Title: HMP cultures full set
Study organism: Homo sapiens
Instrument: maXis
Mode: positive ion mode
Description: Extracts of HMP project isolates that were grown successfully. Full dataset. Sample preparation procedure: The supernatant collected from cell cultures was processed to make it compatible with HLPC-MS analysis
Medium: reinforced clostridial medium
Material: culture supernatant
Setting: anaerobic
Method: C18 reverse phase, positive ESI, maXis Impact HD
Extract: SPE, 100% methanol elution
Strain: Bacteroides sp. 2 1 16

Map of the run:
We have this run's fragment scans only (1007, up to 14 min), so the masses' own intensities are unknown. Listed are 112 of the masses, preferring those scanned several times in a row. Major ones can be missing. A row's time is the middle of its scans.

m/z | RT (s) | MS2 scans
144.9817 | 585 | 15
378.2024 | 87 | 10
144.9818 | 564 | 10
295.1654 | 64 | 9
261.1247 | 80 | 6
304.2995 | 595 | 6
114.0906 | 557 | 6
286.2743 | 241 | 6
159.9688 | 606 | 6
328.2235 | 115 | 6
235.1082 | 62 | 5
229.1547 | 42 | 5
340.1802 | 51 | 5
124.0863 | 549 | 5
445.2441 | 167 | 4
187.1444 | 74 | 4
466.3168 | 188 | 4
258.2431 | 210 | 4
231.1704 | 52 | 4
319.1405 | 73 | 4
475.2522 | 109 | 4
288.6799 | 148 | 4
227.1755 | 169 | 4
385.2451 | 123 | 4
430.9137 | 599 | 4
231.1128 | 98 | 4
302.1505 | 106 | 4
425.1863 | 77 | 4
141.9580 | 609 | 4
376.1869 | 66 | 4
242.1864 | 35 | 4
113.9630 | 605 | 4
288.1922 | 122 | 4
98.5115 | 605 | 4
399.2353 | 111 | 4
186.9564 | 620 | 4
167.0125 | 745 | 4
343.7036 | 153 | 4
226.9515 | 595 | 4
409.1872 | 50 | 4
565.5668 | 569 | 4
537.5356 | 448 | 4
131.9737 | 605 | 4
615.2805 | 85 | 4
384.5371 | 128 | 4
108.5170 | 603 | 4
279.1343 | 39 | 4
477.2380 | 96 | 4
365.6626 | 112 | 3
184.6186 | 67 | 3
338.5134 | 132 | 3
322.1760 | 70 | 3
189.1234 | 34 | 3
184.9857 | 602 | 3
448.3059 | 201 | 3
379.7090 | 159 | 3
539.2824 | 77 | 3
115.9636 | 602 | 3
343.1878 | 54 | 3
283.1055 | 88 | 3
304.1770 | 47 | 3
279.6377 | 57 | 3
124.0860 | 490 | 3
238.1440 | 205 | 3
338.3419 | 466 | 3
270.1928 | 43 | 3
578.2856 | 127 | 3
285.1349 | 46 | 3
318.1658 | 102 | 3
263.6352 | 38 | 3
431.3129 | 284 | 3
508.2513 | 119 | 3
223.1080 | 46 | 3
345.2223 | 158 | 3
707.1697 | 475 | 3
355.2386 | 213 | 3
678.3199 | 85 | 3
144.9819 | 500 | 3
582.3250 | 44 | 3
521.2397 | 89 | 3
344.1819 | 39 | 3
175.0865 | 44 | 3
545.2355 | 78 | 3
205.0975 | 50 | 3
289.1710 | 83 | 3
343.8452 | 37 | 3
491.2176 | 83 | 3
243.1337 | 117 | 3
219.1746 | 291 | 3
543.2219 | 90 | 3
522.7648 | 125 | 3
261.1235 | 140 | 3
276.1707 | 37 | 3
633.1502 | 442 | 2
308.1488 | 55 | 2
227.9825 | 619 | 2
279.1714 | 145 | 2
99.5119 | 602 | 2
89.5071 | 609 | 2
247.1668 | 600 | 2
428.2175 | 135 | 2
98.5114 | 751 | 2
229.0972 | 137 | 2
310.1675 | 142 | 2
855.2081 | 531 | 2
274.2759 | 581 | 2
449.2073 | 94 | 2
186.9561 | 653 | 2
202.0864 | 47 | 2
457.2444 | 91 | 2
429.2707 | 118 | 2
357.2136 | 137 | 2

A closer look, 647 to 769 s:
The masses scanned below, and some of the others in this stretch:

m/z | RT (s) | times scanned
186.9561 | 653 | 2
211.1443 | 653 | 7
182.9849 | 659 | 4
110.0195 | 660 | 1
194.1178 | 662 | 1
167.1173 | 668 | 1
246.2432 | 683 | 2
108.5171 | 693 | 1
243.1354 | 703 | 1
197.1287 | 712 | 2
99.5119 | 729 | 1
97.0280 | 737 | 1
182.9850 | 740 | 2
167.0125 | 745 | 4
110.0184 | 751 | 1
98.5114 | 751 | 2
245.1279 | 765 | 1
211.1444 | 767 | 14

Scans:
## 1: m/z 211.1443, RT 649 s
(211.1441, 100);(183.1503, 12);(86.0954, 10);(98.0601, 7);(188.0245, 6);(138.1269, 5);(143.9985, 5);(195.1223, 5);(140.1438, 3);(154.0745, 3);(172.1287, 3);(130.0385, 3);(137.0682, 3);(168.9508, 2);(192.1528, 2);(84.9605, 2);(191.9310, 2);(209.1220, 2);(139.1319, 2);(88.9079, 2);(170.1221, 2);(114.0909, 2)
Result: Ion formula C11H19N2O2+; adduct and structure open.

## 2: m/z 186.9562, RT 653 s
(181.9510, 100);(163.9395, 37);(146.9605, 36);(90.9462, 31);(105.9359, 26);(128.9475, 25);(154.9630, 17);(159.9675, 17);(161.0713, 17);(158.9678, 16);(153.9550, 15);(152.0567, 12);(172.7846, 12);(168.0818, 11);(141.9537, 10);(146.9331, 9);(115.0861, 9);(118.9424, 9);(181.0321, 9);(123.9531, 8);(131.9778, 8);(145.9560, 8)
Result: Likely inorganic or metal-containing ion. A better scan would help confirm this.

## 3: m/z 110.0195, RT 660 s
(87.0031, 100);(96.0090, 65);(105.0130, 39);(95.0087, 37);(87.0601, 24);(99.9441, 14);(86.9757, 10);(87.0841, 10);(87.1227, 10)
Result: Likely inorganic or metal-containing ion. A better scan would help confirm this.

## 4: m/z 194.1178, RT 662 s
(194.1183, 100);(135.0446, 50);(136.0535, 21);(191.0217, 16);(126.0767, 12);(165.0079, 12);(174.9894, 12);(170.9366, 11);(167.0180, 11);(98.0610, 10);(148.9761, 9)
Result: Peaks explained: 135.0446 C8H7O2+, 98.0610 C5H8NO+. Ion C11H16NO2+, likely [M+H]+ of C11H15NO2; structure open.

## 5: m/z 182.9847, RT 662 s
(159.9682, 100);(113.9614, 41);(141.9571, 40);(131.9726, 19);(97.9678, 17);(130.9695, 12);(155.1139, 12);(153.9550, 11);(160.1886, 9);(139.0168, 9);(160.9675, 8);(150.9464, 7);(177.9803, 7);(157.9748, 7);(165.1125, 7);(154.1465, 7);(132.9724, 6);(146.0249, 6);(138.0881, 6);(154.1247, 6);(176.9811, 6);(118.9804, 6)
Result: Likely inorganic or metal-containing ion. A better scan would help confirm this.

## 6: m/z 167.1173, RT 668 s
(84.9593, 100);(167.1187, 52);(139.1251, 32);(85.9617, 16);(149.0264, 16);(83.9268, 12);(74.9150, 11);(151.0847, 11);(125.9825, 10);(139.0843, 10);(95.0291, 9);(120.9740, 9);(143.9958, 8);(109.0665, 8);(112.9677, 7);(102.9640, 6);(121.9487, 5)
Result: Ion formula probably C9H15N2O+. A better scan would help confirm this. Much of the strong signal is not assigned to this ion.

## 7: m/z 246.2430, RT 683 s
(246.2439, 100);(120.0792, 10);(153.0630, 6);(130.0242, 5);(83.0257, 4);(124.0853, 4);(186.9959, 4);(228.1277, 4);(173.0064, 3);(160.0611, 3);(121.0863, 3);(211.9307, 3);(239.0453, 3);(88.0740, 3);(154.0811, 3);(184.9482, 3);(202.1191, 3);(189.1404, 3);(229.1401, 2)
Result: Ion formula C14H32NO2+; adduct and structure open. A better scan would help confirm this.

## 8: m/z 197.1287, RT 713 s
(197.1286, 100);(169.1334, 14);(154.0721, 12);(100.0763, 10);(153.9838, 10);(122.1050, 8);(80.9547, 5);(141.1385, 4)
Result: Ion C10H17N2O2+, likely [M+H]+ of C10H16N2O2; structure open.
Candidates for C10H16N2O2 [M+H]+, with the chance of each: 2-(oxolan-3-yl)-4-propyl-1,4-dihydroimidazol-5-one, CCCC1N=C(C2CCOC2)NC1=O 0.11; CCCC1NC(=O)C2CCCN2C1=O 0.04; 2-(oxolan-2-yl)-4-propan-2-yl-1,4-dihydroimidazol-5-one, CC(C)C1N=C(C2CCCO2)NC1=O 0.03; none of these 0.82

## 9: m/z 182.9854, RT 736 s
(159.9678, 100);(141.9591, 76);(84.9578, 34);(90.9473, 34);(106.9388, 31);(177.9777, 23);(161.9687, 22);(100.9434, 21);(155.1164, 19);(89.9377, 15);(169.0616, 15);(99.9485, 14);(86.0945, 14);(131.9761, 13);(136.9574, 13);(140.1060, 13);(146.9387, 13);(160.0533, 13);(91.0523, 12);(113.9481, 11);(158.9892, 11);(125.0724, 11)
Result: Likely inorganic or metal-containing ion. A better scan would help confirm this.

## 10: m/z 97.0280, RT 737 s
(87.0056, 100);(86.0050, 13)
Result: Ion formula probably C5H5O2+. A better scan would help confirm this. Much of the strong signal is not assigned to this ion.

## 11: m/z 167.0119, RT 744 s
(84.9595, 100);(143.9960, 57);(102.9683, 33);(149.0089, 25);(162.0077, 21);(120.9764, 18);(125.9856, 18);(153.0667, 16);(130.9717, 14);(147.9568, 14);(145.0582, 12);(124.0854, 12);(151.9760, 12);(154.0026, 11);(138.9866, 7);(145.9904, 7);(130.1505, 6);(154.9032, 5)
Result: Likely inorganic or metal-containing ion.

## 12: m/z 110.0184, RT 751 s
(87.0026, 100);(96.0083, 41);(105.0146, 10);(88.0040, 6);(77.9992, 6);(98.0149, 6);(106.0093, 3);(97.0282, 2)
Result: Likely inorganic or metal-containing ion.

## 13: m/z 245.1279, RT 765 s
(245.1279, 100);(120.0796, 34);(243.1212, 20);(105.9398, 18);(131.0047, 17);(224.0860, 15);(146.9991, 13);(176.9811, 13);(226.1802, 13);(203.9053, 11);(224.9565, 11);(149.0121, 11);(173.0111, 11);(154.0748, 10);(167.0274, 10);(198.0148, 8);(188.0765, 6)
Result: Ion C14H17N2O2+, likely [M+H]+ of C14H16N2O2; structure open. Much of the strong signal is not assigned to this ion.

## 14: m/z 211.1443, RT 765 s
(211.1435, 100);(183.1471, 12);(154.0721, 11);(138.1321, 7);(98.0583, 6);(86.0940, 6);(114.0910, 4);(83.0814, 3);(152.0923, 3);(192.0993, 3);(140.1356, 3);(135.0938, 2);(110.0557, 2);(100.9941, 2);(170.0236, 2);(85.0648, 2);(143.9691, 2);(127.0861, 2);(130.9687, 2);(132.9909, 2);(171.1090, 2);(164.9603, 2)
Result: Peaks explained: 127.0861 C6H11N2O+, 114.0910 C6H12NO+, 85.0648 C5H9O+. Ion formula probably C11H19N2O2+.

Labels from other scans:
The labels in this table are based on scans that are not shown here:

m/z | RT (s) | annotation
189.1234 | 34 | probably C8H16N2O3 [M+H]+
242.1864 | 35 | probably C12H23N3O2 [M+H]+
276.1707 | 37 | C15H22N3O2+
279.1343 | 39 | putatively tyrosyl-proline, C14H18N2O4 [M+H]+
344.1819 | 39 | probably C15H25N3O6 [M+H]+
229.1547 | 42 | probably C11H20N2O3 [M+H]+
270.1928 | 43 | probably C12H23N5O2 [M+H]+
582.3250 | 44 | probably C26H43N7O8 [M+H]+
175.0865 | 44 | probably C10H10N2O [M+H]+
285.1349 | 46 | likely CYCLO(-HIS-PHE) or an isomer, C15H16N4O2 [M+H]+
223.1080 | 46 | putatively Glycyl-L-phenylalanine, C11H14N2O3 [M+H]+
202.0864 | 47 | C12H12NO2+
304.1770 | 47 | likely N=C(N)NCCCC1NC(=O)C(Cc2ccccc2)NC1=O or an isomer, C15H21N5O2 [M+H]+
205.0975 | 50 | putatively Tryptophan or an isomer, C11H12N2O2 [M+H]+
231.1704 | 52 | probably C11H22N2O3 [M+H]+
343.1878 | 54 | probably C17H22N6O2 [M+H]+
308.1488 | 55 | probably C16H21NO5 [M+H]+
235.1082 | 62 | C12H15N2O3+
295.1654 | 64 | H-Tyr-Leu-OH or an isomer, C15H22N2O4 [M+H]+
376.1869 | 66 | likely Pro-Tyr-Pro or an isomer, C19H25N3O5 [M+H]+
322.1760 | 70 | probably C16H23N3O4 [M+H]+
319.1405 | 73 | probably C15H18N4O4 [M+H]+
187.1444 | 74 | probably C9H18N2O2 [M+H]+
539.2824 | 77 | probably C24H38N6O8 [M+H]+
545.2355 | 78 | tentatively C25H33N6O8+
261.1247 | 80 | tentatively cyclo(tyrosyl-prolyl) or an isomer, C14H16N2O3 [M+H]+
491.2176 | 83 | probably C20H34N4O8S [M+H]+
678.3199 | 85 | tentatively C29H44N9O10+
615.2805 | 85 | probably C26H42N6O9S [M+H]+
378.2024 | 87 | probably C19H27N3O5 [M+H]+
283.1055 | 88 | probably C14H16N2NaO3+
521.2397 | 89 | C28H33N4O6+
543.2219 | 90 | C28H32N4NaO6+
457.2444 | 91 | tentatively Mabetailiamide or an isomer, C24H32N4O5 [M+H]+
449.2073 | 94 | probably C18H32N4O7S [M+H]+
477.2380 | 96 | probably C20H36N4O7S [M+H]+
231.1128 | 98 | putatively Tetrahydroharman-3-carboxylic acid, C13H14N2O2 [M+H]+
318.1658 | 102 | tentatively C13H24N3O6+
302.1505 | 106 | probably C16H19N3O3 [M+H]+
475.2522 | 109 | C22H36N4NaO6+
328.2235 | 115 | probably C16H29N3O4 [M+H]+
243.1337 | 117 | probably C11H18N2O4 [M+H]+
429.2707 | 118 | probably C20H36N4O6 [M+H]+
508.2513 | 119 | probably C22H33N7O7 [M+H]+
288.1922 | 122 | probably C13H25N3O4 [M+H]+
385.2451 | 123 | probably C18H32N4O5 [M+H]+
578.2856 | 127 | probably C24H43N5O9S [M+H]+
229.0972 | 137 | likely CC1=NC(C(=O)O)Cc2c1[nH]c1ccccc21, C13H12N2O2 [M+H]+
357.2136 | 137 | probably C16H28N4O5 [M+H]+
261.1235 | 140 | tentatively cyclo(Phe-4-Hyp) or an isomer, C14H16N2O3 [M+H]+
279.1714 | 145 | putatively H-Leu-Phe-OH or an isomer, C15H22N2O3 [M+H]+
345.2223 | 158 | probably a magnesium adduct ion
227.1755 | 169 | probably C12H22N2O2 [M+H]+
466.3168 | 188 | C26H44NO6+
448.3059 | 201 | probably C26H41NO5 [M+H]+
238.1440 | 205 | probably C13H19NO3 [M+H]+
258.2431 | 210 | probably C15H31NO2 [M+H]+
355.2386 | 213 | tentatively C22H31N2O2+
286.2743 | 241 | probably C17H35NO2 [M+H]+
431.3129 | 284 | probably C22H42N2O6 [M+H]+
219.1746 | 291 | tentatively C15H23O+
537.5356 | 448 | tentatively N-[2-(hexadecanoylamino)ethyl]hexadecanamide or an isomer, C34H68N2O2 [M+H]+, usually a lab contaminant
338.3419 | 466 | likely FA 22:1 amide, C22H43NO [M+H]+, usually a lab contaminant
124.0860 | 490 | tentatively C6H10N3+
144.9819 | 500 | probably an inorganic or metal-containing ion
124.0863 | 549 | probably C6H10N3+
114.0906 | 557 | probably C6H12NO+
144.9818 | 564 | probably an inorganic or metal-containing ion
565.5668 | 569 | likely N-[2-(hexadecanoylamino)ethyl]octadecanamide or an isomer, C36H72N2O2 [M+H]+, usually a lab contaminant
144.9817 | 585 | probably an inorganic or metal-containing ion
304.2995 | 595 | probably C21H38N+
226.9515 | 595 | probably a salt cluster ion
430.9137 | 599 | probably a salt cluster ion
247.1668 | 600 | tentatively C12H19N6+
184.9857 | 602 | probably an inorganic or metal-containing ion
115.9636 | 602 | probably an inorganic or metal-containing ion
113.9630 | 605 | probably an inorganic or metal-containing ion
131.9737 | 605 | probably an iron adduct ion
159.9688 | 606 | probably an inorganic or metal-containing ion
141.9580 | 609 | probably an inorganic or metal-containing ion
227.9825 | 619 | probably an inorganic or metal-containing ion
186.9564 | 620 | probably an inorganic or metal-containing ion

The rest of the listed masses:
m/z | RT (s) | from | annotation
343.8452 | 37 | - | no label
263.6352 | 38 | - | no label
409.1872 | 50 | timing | probably [2M+H]+ of the molecule that gives 205.0975 (putatively Tryptophan or an isomer)
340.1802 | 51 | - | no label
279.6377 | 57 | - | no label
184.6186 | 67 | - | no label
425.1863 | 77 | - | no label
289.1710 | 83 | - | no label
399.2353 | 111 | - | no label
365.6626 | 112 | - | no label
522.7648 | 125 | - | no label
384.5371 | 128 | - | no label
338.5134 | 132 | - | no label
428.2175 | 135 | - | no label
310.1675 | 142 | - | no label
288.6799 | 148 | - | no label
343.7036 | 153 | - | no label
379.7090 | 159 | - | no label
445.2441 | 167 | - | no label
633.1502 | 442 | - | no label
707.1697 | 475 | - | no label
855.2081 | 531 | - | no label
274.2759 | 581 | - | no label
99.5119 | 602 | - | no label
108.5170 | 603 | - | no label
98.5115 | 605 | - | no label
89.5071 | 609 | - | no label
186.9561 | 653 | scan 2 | probably an inorganic or metal-containing ion
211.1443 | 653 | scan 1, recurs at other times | probably C11H19N2O2+ (perhaps background, or a peak's tail)
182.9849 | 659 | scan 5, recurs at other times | probably an inorganic or metal-containing ion (perhaps background, or a peak's tail)
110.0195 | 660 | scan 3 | probably an inorganic or metal-containing ion
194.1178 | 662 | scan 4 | probably C11H15NO2 [M+H]+
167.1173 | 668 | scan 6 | tentatively C9H15N2O+ (the spectrum may be mixed)
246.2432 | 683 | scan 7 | probably C14H32NO2+
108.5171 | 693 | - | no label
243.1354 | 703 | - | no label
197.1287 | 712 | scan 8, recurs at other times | probably C10H16N2O2 [M+H]+ (perhaps background, or a peak's tail)
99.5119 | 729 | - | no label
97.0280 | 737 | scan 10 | tentatively C5H5O2+ (the spectrum may be mixed)
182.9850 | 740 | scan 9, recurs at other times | probably an inorganic or metal-containing ion (perhaps background, or a peak's tail)
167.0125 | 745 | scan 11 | probably an inorganic or metal-containing ion
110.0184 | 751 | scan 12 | probably an inorganic or metal-containing ion
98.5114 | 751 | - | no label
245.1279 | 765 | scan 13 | probably C14H16N2O2 [M+H]+ (the spectrum may be mixed)
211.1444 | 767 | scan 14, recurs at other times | tentatively C11H19N2O2+ (perhaps background, or a peak's tail)

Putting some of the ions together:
- At 50 s, 2 masses probably come from one molecule, putatively Tryptophan or an isomer (C11H12N2O2): 205.0975 [M+H]+ and 409.1872 [2M+H]+.